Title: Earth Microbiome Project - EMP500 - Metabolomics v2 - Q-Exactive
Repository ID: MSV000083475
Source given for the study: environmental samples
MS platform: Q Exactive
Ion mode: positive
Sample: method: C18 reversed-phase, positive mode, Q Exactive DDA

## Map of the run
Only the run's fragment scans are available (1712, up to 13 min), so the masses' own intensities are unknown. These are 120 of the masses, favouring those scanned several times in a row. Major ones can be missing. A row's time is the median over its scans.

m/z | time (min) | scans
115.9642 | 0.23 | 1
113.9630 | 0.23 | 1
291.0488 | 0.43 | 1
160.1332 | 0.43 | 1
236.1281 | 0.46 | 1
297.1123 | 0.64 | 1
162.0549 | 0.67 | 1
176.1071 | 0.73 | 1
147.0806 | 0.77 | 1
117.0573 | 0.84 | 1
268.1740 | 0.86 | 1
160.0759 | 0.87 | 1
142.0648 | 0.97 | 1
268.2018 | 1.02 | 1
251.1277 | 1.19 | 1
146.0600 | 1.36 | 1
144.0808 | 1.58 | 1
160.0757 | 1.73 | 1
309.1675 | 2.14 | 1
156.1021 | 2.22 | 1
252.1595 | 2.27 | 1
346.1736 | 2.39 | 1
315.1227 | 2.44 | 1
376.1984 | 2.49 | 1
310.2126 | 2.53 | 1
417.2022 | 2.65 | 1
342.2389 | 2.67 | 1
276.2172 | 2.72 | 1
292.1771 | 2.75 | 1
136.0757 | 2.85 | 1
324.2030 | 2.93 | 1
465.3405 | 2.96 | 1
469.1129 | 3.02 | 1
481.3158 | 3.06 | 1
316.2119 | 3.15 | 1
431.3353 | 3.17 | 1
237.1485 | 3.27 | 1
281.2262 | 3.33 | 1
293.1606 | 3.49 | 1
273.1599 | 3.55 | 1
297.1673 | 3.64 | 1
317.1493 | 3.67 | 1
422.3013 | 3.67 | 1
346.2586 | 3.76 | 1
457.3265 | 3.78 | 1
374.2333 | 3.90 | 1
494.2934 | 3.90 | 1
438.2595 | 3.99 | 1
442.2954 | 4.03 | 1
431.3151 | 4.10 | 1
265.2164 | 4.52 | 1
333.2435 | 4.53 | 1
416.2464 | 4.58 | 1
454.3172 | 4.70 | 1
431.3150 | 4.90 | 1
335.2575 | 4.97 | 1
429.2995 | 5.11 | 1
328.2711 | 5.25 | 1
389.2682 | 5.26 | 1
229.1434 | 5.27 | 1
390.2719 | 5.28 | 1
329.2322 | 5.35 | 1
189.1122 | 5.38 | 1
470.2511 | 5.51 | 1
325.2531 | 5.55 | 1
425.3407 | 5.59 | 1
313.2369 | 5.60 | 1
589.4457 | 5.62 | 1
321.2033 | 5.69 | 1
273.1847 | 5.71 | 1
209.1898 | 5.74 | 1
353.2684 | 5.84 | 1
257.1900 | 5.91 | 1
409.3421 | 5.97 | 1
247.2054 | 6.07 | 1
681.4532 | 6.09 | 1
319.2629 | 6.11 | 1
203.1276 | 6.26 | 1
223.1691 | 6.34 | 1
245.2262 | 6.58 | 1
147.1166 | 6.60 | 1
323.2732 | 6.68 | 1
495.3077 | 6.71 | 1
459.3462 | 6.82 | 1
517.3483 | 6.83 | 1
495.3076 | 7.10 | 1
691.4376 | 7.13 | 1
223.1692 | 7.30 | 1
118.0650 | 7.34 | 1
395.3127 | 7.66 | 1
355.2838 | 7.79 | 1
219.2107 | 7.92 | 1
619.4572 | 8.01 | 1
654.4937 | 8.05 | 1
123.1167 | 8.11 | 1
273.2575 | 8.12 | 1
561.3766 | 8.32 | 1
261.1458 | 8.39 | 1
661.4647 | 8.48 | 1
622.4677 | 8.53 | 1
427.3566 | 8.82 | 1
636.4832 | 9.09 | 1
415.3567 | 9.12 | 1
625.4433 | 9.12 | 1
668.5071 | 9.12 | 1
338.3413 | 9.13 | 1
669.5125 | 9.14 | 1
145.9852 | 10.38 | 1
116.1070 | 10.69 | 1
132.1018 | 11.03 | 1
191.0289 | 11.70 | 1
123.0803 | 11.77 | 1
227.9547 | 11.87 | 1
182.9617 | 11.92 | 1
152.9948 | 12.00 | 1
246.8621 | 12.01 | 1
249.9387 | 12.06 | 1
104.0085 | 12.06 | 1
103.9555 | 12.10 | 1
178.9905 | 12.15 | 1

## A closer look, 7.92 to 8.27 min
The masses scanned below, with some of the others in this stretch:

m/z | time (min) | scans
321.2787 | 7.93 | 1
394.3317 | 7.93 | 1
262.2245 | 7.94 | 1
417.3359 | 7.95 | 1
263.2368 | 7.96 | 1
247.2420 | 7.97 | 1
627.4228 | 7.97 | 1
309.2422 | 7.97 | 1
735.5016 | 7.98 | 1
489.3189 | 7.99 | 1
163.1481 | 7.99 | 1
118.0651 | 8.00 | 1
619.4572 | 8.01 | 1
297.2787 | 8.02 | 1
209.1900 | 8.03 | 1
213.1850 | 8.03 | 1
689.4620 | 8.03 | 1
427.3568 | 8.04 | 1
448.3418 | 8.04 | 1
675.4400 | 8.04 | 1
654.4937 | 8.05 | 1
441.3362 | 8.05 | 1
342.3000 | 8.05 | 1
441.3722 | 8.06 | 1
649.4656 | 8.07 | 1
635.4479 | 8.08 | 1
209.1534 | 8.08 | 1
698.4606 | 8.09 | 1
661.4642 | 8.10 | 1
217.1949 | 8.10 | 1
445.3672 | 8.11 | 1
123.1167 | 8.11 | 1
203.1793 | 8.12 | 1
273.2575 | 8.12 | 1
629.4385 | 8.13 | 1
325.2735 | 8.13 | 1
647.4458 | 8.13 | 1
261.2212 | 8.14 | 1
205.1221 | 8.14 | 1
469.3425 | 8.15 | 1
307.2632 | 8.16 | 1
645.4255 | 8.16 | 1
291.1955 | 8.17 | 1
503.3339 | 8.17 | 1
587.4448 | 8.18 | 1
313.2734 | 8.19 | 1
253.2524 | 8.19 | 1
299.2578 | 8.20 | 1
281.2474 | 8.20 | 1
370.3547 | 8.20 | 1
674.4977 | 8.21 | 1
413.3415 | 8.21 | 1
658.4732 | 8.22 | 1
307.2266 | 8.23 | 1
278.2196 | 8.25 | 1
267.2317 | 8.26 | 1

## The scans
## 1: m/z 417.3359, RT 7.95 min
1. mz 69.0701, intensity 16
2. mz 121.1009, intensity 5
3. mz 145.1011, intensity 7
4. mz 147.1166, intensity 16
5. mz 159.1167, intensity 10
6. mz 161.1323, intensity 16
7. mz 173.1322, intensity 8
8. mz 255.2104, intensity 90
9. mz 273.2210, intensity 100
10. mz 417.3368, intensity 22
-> [M+H]+ of Tigogenin (C27H44O3); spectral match. CC1CCC2(OC1)OC1CC3C4CCC5CC(O)CCC5(C)C4CCC3(C)C1C2C. Compound class: Lipids and lipid-like molecules / Prenol lipids.
Annotated peaks:
69.0701 C5H9+
145.1011 C11H13+
159.1167 C12H15+
161.1323 C12H17+
173.1322 C13H17+
255.2104 C19H27+
273.2210 C19H29O+
417.3368 precursor

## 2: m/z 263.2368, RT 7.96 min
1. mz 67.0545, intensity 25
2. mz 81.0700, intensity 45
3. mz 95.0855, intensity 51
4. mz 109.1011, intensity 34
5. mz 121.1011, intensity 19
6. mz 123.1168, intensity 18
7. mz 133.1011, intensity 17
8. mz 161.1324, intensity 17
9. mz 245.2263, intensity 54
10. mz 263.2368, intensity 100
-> Composition C18H31O+; not identified further. Estimated probability 1.00. Likely class: Fatty Acyls.
Annotated peaks:
67.0545 C5H7+
81.0700 C6H9+
95.0855 C7H11+
109.1011 C8H13+
123.1168 C9H15+
161.1324 C12H17+
245.2263 C18H29+
263.2368 precursor

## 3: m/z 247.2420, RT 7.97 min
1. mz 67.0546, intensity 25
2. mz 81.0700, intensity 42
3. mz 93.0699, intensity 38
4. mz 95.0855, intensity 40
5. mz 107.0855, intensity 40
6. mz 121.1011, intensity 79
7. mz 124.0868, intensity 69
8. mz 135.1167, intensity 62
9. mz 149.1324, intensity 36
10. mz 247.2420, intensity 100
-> Composition C18H31+; not identified further. Estimated probability 1.00.
Annotated peaks:
67.0546 C5H7+
81.0700 C6H9+
93.0699 C7H9+
95.0855 C7H11+
107.0855 C8H11+
149.1324 C11H17+
247.2420 precursor

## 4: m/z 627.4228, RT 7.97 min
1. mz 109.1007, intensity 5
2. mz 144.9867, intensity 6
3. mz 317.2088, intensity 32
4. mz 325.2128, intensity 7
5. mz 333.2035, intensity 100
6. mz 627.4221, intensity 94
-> Best ion formula, uncertain: C36H60NaO7+. Estimated probability 0.84.
Annotated peaks:
109.1007 C8H13+
317.2088 C18H30NaO3+
325.2128 C20H30NaO2+
333.2035 C18H30NaO4+
627.4221 precursor

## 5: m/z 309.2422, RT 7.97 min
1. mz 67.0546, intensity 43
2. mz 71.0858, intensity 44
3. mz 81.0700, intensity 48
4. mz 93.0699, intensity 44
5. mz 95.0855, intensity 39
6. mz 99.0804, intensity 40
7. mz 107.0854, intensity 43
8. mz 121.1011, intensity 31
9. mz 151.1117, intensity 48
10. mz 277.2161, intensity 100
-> Tentatively the lipid FA 18:3;O methyl ester (C19H32O3, [M+H]+). Estimated probability 0.63.
Annotated peaks:
67.0546 C5H7+
71.0858 C5H11+
81.0700 C6H9+
93.0699 C7H9+
95.0855 C7H11+
99.0804 C6H11O+
107.0854 C8H11+
151.1117 C10H15O+
277.2161 C18H29O2+

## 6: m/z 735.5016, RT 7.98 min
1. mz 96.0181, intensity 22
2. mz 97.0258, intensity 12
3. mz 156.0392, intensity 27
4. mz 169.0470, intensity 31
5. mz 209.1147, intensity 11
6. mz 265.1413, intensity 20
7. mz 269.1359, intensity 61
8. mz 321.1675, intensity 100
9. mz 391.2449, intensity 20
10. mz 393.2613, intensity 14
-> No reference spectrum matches. Formula candidates: C40H72NaO10+, score 0.16.

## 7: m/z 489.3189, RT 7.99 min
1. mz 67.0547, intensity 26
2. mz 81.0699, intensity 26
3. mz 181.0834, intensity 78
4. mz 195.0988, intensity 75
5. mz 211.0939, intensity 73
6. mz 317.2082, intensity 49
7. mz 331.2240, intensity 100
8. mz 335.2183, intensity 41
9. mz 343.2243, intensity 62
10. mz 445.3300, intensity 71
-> Best ion formula, uncertain: C27H46NaO6+. This ion alone may not settle the call. Estimated probability 0.50.
Annotated peaks:
67.0547 C5H7+
81.0699 C6H9+
181.0834 C8H14NaO3+
195.0988 C9H16NaO3+
211.0939 C9H16NaO4+
317.2082 C18H30NaO3+
331.2240 C19H32NaO3+
335.2183 C18H32NaO4+
343.2243 C20H32NaO3+
445.3300 C26H46NaO4+

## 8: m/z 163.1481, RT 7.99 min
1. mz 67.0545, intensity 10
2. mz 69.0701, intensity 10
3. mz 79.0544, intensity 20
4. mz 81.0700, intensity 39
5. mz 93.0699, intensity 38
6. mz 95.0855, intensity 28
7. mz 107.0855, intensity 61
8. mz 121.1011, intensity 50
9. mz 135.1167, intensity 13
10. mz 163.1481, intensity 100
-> Composition C12H19+; not identified further. Estimated probability 0.99.
Annotated peaks:
67.0545 C5H7+
69.0701 C5H9+
79.0544 C6H7+
81.0700 C6H9+
93.0699 C7H9+
95.0855 C7H11+
107.0855 C8H11+
163.1481 precursor

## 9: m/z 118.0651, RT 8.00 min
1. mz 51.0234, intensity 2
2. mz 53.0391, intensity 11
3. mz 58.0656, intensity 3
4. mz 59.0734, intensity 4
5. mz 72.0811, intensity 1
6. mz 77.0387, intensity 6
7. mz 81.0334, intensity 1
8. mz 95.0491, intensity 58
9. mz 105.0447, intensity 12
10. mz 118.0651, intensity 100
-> Best ion formula, uncertain: C8H8N+.

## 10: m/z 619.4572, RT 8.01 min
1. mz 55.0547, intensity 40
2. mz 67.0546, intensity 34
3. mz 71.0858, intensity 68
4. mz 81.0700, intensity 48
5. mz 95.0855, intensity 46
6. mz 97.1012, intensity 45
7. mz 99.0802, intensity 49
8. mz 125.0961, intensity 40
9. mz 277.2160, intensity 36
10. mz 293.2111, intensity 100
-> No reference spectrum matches. Formula candidates: C37H63O7+, score 0.75. Top candidate: [M+H]+ of C37H62O7. Under C37H63O7+: assigned product ions: 293.2111 C18H29O3+, 277.2160 C18H29O2+, 125.0961 C8H13O+, 99.0802 C6H11O+, 97.1012 C7H13+, 95.0855 C7H11+, 81.0700 C6H9+, 71.0858 C5H11+, 67.0546 C5H7+, 55.0547 C4H7+.

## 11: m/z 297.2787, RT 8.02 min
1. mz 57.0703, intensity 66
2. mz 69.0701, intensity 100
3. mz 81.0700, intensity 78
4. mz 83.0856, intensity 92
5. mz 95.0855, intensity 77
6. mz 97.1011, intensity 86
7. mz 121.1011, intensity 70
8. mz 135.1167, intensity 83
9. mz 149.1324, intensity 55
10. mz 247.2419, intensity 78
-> Tentatively the lipid FA 18:1 methyl ester (C19H36O2, [M+H]+). Estimated probability 0.65.
Annotated peaks:
57.0703 C4H9+
69.0701 C5H9+
81.0700 C6H9+
83.0856 C6H11+
95.0855 C7H11+
97.1011 C7H13+
149.1324 C11H17+
247.2419 C18H31+

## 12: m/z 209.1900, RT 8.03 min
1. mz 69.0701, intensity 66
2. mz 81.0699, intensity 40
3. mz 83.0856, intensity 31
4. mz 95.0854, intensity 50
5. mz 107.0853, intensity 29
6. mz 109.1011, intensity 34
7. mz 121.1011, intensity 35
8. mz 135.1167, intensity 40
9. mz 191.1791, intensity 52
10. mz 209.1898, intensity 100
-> Composition C14H25O+; not identified further. Estimated probability 1.00. Likely class: Fatty Acyls.
Annotated peaks:
69.0701 C5H9+
81.0699 C6H9+
83.0856 C6H11+
95.0854 C7H11+
107.0853 C8H11+
109.1011 C8H13+
191.1791 C14H23+
209.1898 precursor

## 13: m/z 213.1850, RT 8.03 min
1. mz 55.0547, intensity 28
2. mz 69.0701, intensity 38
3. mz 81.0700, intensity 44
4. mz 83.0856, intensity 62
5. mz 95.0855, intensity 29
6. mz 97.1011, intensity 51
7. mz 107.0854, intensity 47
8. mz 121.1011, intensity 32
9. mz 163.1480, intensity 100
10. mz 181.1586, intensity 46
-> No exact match. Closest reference: 12-Hydroxy lauric acid, O=C(O)CCCCCCCCCCCO ([M+H-H2O]+ 199.1693), shifted by +14.0157 (+CH2). That gives C13H25O2+. Probably one more CH2 (methylated form or homolog); the site is not known.
Annotated peaks:
55.0547 C4H7+
69.0701 C5H9+
81.0700 C6H9+
83.0856 C6H11+
95.0855 C7H11+
97.1011 C7H13+
107.0854 C8H11+
163.1480 C12H19+
181.1586 C12H21O+

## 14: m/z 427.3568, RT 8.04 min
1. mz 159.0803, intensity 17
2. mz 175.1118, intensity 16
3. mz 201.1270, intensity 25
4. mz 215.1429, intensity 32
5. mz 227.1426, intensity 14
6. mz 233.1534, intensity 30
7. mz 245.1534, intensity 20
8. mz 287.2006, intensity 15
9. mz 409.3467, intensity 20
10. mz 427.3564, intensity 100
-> Composition C29H47O2+; not identified further. Estimated probability 1.00. Likely class: Steroids and steroid derivatives.
Annotated peaks:
159.0803 C11H11O+
175.1118 C12H15O+
201.1270 C14H17O+
215.1429 C15H19O+
227.1426 C16H19O+
233.1534 C15H21O2+
245.1534 C16H21O2+
287.2006 C19H27O2+
409.3467 C29H45O+
427.3564 precursor

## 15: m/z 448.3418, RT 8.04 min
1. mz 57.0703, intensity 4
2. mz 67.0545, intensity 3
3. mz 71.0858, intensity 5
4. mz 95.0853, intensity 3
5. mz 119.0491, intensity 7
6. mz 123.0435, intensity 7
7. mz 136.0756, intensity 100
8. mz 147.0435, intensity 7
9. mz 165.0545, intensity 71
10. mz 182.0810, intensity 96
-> C27H45NO4, [M+H]+, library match (level 2). SMILES CCCCCCCCCCCCCCCCCC(=O)NC(Cc1ccc(O)cc1)C(=O)O Branching and double-bond position are not determined by this spectrum.
Annotated peaks:
71.0858 C5H11+
95.0853 C7H11+
119.0491 C8H7O+
123.0435 C7H7O2+
136.0756 C8H10NO+
147.0435 C9H7O2+
165.0545 C9H9O3+
182.0810 C9H12NO3+

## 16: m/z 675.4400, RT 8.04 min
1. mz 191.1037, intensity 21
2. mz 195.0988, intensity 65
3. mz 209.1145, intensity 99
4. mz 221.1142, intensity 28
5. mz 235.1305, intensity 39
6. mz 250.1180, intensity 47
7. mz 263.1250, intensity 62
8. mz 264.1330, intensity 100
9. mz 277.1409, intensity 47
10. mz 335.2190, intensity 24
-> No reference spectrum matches. No confident formula.

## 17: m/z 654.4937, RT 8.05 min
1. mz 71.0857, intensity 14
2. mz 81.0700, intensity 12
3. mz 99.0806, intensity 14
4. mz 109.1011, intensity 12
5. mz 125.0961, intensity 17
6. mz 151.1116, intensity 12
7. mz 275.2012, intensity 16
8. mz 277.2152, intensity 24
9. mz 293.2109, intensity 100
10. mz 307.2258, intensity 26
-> Ion C37H68NO8+, likely [M+NH4]+ of C37H64O8; structure open. Estimated probability 0.89.
Annotated peaks:
71.0857 C5H11+
81.0700 C6H9+
99.0806 C6H11O+
109.1011 C8H13+
125.0961 C8H13O+
151.1116 C10H15O+
275.2012 C18H27O2+
277.2152 C18H29O2+
293.2109 C18H29O3+
307.2258 C19H31O3+

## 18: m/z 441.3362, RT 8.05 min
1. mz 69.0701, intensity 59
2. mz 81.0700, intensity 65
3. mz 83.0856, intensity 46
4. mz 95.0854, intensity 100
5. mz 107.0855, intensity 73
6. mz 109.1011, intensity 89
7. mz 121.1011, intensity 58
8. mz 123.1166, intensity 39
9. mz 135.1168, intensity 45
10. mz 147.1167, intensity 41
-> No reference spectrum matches. No confident formula. Low-mass fragments fit 123.1166 C9H15+, 109.1011 C8H13+, 107.0855 C8H11+, 95.0854 C7H11+, 83.0856 C6H11+, 81.0700 C6H9+, 69.0701 C5H9+.

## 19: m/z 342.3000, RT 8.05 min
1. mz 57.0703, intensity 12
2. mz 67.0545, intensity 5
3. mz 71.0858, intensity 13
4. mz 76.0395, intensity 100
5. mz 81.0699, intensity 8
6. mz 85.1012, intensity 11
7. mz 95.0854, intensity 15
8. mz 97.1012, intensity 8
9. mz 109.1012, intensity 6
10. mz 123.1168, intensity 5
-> C20H39NO3, seen as [M+H]+. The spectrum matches N-Stearoylglycine, CCCCCCCCCCCCCCCCCC(=O)NCC(=O)O (MSI level 2). The spectrum does not place double bonds or branches. Compound class: Carboxylic acids and derivatives.
Annotated peaks:
57.0703 C4H9+
67.0545 C5H7+
71.0858 C5H11+
76.0395 C2H6NO2+
81.0699 C6H9+
85.1012 C6H13+
95.0854 C7H11+
97.1012 C7H13+
109.1012 C8H13+
123.1168 C9H15+

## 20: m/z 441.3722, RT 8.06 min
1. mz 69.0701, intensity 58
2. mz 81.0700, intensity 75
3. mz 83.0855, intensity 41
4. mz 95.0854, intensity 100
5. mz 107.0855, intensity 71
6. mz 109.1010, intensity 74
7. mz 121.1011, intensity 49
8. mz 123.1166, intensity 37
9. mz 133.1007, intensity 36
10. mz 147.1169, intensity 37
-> Neutral formula C30H52O4 ([M+H-2H2O]+); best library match Protopanaxatriol, SMILES CC(C)=CCCC(C)(O)C1CCC2(C)C1C(O)CC1C3(C)CCC(O)C(C)(C)C3C(O)CC12C. Belongs to Prenol lipids.
Annotated peaks:
69.0701 C5H9+
81.0700 C6H9+
83.0855 C6H11+
95.0854 C7H11+
107.0855 C8H11+
109.1010 C8H13+
123.1166 C9H15+

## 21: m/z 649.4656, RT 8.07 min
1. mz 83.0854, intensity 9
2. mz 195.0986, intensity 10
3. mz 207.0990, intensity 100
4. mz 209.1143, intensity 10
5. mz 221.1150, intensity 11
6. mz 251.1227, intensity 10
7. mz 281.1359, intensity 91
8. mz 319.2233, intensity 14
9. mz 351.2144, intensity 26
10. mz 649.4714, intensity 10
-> Ion C36H66NaO8+, likely [M+Na]+ of C36H66O8; structure open. Estimated probability 0.89. Likely class: Fatty Acyls.
Possible structures for C36H66O8 [M+Na]+ (probability):
CCCCCC=CCC(O)C(O)CCCCCCCC(=O)OOOC(=O)CCCCCCCC=CCC(O)CCCCCC (in silico) (0.10)
other (0.90)
Annotated peaks:
83.0854 C6H11+
195.0986 C9H16NaO3+
207.0990 C10H16NaO3+
209.1143 C10H18NaO3+
221.1150 C11H18NaO3+
281.1359 C13H22NaO5+
319.2233 C18H32NaO3+
351.2144 C18H32NaO5+
649.4714 precursor

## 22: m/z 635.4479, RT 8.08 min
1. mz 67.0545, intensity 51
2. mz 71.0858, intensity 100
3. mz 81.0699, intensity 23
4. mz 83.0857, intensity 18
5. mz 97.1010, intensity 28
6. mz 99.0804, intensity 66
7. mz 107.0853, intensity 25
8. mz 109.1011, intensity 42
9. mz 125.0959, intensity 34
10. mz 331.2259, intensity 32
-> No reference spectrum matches. Formula candidates: C35H64NaO8+, score 0.10. Low-mass fragments fit 125.0959 C8H13O+, 109.1011 C8H13+, 107.0853 C8H11+, 99.0804 C6H11O+, 97.1010 C7H13+, 83.0857 C6H11+, 81.0699 C6H9+, 71.0858 C5H11+, 67.0545 C5H7+.

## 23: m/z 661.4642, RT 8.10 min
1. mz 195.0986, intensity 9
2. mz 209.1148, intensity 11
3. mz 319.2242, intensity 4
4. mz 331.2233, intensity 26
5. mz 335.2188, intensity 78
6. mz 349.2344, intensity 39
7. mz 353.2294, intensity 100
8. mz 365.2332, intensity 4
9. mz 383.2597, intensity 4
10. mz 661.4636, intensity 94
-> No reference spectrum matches. Formula candidates: C37H66NaO8+, score 0.57. Top candidate: [M+Na]+ of C37H66O8. Under C37H66NaO8+: peaks explained: 353.2294 C18H34NaO5+, 349.2344 C19H34NaO4+, 335.2188 C18H32NaO4+, 331.2233 C19H32NaO3+, 319.2242 C18H32NaO3+, 209.1148 C10H18NaO3+, 195.0986 C9H16NaO3+.

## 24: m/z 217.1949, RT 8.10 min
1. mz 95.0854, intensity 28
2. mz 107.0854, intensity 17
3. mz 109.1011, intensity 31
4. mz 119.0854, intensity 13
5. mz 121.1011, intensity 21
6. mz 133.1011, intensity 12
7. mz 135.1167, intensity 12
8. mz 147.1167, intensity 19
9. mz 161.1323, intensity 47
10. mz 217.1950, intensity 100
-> Composition C16H25+; not identified further. Estimated probability 1.00.
Annotated peaks:
95.0854 C7H11+
107.0854 C8H11+
109.1011 C8H13+
119.0854 C9H11+
161.1323 C12H17+
217.1950 precursor

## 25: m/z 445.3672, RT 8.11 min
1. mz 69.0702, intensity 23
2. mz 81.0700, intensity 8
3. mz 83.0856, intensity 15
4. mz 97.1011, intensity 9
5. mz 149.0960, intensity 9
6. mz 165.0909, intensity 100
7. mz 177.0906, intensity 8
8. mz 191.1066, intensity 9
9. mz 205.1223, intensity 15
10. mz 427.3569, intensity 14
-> Composition C29H49O3+; not identified further. Estimated probability 1.00. Likely class: Prenol lipids.
Annotated peaks:
69.0702 C5H9+
81.0700 C6H9+
83.0856 C6H11+
97.1011 C7H13+
149.0960 C10H13O+
165.0909 C10H13O2+
177.0906 C11H13O2+
191.1066 C12H15O2+
205.1223 C13H17O2+
427.3569 C29H47O2+

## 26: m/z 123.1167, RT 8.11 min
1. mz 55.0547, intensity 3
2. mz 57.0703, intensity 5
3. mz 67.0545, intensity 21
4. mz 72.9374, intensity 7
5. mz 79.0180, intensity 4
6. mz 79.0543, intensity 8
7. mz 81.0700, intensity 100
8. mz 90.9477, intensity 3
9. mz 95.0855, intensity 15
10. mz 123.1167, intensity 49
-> Composition C9H15+; not identified further. Estimated probability 1.00.
Annotated peaks:
57.0703 C4H9+
67.0545 C5H7+
79.0543 C6H7+
81.0700 C6H9+
95.0855 C7H11+
123.1167 precursor

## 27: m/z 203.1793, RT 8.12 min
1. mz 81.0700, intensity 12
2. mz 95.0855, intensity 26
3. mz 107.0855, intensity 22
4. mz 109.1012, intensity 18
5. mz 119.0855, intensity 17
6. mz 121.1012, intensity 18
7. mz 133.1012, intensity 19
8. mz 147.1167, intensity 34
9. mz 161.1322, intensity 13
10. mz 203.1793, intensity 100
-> Composition C15H23+; not identified further. Estimated probability 1.00.
Annotated peaks:
81.0700 C6H9+
95.0855 C7H11+
107.0855 C8H11+
109.1012 C8H13+
119.0855 C9H11+
161.1322 C12H17+
203.1793 precursor

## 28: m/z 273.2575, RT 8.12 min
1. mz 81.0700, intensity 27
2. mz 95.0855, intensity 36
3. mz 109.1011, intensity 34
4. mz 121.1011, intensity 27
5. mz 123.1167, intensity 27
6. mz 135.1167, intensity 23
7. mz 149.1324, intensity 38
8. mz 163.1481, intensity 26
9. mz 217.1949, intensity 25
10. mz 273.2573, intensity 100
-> Composition C20H33+; not identified further. Estimated probability 1.00.
Annotated peaks:
81.0700 C6H9+
95.0855 C7H11+
109.1011 C8H13+
123.1167 C9H15+
149.1324 C11H17+
163.1481 C12H19+
217.1949 C16H25+
273.2573 precursor

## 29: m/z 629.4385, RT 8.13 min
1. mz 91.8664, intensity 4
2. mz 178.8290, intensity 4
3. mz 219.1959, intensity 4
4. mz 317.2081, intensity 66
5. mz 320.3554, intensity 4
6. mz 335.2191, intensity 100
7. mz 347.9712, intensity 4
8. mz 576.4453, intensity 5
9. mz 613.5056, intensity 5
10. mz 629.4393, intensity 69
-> Ion C36H62NaO7+, likely [M+Na]+ of C36H62O7; structure open. Estimated probability 0.82. Likely class: Fatty Acyls. This scan alone may not settle the call.
Annotated peaks:
317.2081 C18H30NaO3+
335.2191 C18H32NaO4+
629.4393 precursor

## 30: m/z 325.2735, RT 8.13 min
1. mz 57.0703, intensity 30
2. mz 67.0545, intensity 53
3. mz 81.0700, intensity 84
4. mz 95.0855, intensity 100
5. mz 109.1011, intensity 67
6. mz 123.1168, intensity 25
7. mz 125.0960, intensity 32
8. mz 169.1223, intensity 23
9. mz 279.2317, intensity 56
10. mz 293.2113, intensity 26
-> Ion C20H37O3+, likely [M+H]+ of C20H36O3; structure open. Estimated probability 0.85. Likely class: Fatty Acyls.
Annotated peaks:
57.0703 C4H9+
67.0545 C5H7+
81.0700 C6H9+
95.0855 C7H11+
109.1011 C8H13+
123.1168 C9H15+
125.0960 C8H13O+
169.1223 C10H17O2+
279.2317 C18H31O2+

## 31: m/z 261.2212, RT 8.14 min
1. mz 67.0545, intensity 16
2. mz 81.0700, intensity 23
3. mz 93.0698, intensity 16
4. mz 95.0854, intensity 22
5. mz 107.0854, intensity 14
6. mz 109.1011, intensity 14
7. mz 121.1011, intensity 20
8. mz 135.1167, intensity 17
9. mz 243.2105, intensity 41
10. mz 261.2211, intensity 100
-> Tentatively the lipid FA 18:3 (C18H30O2, [M+H-H2O]+). Estimated probability 0.53.
Annotated peaks:
67.0545 C5H7+
81.0700 C6H9+
93.0698 C7H9+
95.0854 C7H11+
107.0854 C8H11+
109.1011 C8H13+
243.2105 C18H27+
261.2211 precursor

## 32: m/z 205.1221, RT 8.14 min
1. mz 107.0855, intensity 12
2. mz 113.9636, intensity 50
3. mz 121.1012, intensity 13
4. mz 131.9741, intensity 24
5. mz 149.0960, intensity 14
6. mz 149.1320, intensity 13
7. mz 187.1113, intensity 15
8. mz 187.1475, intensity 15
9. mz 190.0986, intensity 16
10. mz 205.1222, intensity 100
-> Ion C13H17O2+, likely [M+H]+ of C13H16O2; structure open. This scan alone may not settle the call. Estimated probability 0.91.
Possible structures for C13H16O2 [M+H]+ (probability):
2,5,7,8-tetramethyl-2H-chromen-6-ol, Cc1c(C)c2c(c(C)c1O)C=CC(C)O2 (0.39)
2,2,3,5,6-pentamethyl-1-benzofuran-4-one, CC1=C(C)C(=O)C2=C(C)C(C)(C)OC2=C1 (0.03)
other (0.58)
Annotated peaks:
107.0855 C8H11+
149.0960 C10H13O+
149.1320 C11H17+
187.1113 C13H15O+
190.0986 C12H14O2+•
205.1222 precursor

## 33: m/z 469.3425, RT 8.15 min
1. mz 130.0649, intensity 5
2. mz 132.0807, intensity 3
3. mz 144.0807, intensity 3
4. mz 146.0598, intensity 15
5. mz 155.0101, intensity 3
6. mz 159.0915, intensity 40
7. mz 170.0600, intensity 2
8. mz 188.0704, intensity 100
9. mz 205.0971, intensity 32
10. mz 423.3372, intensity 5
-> Ion C29H45N2O3+, likely [M+H]+ of C29H44N2O3; structure open. Estimated probability 0.99. Likely class: Carboxylic acids and derivatives.
Annotated peaks:
130.0649 C9H8N+
146.0598 C9H8NO+
159.0915 C10H11N2+
188.0704 C11H10NO2+
205.0971 C11H13N2O2+
423.3372 C28H43N2O+

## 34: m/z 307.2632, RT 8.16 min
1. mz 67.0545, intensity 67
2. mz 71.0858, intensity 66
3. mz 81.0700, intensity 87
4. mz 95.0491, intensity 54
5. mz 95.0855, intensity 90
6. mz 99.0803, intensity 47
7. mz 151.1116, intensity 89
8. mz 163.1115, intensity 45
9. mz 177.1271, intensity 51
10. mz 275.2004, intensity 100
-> Composition C20H35O2+; not identified further. Estimated probability 1.00.
Annotated peaks:
67.0545 C5H7+
71.0858 C5H11+
81.0700 C6H9+
95.0491 C6H7O+
95.0855 C7H11+
99.0803 C6H11O+
151.1116 C10H15O+
163.1115 C11H15O+
177.1271 C12H17O+

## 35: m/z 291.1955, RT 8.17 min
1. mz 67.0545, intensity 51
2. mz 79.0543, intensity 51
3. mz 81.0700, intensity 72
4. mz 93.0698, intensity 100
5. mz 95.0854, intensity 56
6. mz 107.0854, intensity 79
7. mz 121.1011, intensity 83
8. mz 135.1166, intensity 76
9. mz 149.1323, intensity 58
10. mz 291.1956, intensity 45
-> Composition C18H27O3+; not identified further. Estimated probability 0.99.
Annotated peaks:
67.0545 C5H7+
79.0543 C6H7+
81.0700 C6H9+
93.0698 C7H9+
95.0854 C7H11+
107.0854 C8H11+
149.1323 C11H17+
291.1956 precursor

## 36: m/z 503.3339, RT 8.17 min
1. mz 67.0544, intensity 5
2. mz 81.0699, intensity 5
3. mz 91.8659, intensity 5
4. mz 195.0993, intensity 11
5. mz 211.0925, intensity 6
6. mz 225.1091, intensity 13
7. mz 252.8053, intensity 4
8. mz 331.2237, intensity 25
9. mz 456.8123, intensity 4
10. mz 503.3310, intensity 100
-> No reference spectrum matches. No confident formula. Low-mass fragments fit 81.0699 C6H9+, 67.0544 C5H7+.

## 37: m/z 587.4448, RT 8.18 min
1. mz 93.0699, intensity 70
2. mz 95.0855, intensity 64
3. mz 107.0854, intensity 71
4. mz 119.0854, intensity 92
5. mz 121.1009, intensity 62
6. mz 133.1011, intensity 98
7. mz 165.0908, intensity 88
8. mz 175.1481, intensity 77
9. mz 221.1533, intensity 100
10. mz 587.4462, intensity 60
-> Best ion formula, uncertain: C40H59O3+. This ion alone may not settle the call. Estimated probability 0.69.
Annotated peaks:
93.0699 C7H9+
95.0855 C7H11+
107.0854 C8H11+
119.0854 C9H11+
165.0908 C10H13O2+
175.1481 C13H19+
221.1533 C14H21O2+
587.4462 precursor

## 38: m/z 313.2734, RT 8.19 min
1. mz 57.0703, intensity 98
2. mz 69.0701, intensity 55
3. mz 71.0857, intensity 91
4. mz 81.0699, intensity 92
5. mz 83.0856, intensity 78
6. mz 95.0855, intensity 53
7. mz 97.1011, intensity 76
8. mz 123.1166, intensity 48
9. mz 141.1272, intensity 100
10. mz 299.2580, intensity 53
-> Composition C19H37O3+; not identified further. Estimated probability 1.00. Likely class: Fatty Acyls.
Annotated peaks:
57.0703 C4H9+
69.0701 C5H9+
71.0857 C5H11+
81.0699 C6H9+
83.0856 C6H11+
95.0855 C7H11+
97.1011 C7H13+
123.1166 C9H15+
141.1272 C9H17O+
299.2580 C18H35O3+

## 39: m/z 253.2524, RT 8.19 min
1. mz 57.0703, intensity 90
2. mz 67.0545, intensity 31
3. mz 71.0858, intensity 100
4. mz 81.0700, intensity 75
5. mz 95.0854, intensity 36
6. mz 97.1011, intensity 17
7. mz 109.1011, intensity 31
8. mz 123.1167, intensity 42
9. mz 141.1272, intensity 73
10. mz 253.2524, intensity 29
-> Composition C17H33O+; not identified further. Estimated probability 1.00. Likely class: Fatty Acyls.
Annotated peaks:
57.0703 C4H9+
67.0545 C5H7+
71.0858 C5H11+
81.0700 C6H9+
95.0854 C7H11+
97.1011 C7H13+
109.1011 C8H13+
123.1167 C9H15+
141.1272 C9H17O+
253.2524 precursor

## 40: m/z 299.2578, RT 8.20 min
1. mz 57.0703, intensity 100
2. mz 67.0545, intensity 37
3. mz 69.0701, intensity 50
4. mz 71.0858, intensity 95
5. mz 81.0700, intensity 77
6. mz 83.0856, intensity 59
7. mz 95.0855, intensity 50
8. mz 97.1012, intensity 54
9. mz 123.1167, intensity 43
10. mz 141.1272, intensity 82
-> Composition C18H35O3+; not identified further. Estimated probability 1.00. Likely class: Fatty Acyls.
Annotated peaks:
57.0703 C4H9+
67.0545 C5H7+
69.0701 C5H9+
71.0858 C5H11+
81.0700 C6H9+
83.0856 C6H11+
95.0855 C7H11+
97.1012 C7H13+
123.1167 C9H15+
141.1272 C9H17O+

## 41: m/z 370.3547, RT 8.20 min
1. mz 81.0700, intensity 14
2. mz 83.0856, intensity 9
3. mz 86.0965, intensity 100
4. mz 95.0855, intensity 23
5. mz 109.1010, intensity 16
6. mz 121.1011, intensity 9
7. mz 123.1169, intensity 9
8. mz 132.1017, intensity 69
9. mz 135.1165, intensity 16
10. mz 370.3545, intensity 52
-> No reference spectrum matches. No confident formula. Low-mass fragments fit 132.1017 C6H14NO2+, 123.1169 C9H15+, 109.1010 C8H13+, 95.0855 C7H11+, 86.0965 C5H12N+, 83.0856 C6H11+, 81.0700 C6H9+.

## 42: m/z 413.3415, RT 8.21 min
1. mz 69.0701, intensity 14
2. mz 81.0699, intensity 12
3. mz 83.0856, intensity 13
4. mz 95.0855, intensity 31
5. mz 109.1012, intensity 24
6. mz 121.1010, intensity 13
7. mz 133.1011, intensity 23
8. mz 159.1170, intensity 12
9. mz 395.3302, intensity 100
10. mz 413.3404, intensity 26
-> Composition C28H45O2+; not identified further. Estimated probability 1.00.
Possible structures for C28H44O2 [M+H]+ (probability):
1alpha-hydroxyvitamin D2, C=C1C(=CC=C2CCCC3(C)C2CCC3C(C)C=CC(C)C(C)C)CC(O)CC1O (0.06)
3beta-hydroxyergosta-8,24(28)-dien-7-one, C=C(CCC(C)C1CCC2C3=C(CCC21C)C1(C)CCC(O)CC1CC3=O)C(C)C (0.05)
other (0.89)
Annotated peaks:
69.0701 C5H9+
81.0699 C6H9+
83.0856 C6H11+
95.0855 C7H11+
109.1012 C8H13+
159.1170 C12H15+
395.3302 C28H43O+
413.3404 precursor

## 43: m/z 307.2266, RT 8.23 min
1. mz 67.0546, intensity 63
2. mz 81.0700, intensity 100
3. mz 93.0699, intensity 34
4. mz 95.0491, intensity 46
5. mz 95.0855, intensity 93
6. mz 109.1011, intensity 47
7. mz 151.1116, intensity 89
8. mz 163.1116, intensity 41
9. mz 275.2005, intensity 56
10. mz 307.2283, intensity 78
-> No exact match. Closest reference: FA 18:3;O ([M+H]+ 295.2268), shifted by +12.0000 (+C). That gives C19H30O3 ([M+H]+). The formula is firmer than the structure.
Annotated peaks:
67.0546 C5H7+
81.0700 C6H9+
93.0699 C7H9+
95.0491 C6H7O+
95.0855 C7H11+
109.1011 C8H13+
151.1116 C10H15O+
163.1116 C11H15O+
307.2283 precursor

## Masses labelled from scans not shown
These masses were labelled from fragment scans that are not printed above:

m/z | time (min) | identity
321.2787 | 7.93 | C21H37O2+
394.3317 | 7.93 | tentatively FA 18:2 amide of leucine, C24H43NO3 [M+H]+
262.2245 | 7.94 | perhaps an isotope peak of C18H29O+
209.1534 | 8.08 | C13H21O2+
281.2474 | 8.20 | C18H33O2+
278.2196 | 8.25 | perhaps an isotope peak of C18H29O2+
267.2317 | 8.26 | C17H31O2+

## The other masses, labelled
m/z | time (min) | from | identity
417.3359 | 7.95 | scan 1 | putatively Tigogenin, C27H44O3 [M+H]+
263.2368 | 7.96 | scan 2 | C18H31O+
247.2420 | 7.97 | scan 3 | C18H31+
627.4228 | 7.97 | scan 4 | tentatively C36H60NaO7+
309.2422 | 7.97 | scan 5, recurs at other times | tentatively FA 18:3;O methyl ester, C19H32O3 [M+H]+ (perhaps background, or a peak's tail)
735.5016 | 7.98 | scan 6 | unassigned
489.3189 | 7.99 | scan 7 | tentatively C27H46NaO6+
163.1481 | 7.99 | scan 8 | C12H19+
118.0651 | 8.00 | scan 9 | tentatively C8H8N+
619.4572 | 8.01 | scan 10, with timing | probably [M+H-H2O]+ of the molecule that gives 654.4937 (C37H64O8)
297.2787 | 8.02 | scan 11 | tentatively FA 18:1 methyl ester, C19H36O2 [M+H]+
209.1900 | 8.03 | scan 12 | C14H25O+
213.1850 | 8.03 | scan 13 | C13H25O2+
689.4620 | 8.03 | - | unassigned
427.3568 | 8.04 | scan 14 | C29H47O2+
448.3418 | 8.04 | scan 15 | putatively CCCCCCCCCCCCCCCCCC(=O)NC(Cc1ccc(O)cc1)C(=O)O or an isomer, C27H45NO4 [M+H]+
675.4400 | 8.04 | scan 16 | unassigned
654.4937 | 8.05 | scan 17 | probably C37H64O8 [M+NH4]+
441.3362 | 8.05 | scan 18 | unassigned
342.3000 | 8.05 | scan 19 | putatively N-Stearoylglycine or an isomer, C20H39NO3 [M+H]+
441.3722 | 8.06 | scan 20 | putatively Protopanaxatriol, C30H52O4 [M+H-2H2O]+
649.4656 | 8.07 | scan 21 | probably C36H66O8 [M+Na]+
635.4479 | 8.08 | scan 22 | unassigned
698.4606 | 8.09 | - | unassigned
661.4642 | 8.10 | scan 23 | unassigned
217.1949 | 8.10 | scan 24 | C16H25+
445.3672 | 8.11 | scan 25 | C29H49O3+
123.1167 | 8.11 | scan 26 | C9H15+
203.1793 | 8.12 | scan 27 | C15H23+
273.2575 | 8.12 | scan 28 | C20H33+
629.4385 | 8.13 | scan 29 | probably C36H62O7 [M+Na]+
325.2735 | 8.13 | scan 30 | probably C20H36O3 [M+H]+
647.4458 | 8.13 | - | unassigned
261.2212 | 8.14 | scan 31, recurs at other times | tentatively FA 18:3, C18H30O2 [M+H-H2O]+ (perhaps background, or a peak's tail)
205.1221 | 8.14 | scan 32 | probably C13H16O2 [M+H]+
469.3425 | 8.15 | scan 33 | probably C29H44N2O3 [M+H]+
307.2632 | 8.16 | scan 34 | C20H35O2+
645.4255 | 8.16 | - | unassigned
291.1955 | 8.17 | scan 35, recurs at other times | C18H27O3+ (perhaps background, or a peak's tail)
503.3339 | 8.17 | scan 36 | unassigned
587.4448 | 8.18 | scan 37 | tentatively C40H59O3+
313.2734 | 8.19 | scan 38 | C19H37O3+
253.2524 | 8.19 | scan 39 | C17H33O+
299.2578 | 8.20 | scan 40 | C18H35O3+
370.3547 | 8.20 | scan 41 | unassigned
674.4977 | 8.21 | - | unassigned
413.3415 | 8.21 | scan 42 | C28H45O2+
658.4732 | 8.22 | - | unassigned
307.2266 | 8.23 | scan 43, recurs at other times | probably C19H30O3 [M+H]+ (perhaps background, or a peak's tail)

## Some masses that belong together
- At 8.05 min, 2 masses probably come from one molecule, C37H64O8: 654.4937 [M+NH4]+ and 619.4572 [M+H-H2O]+.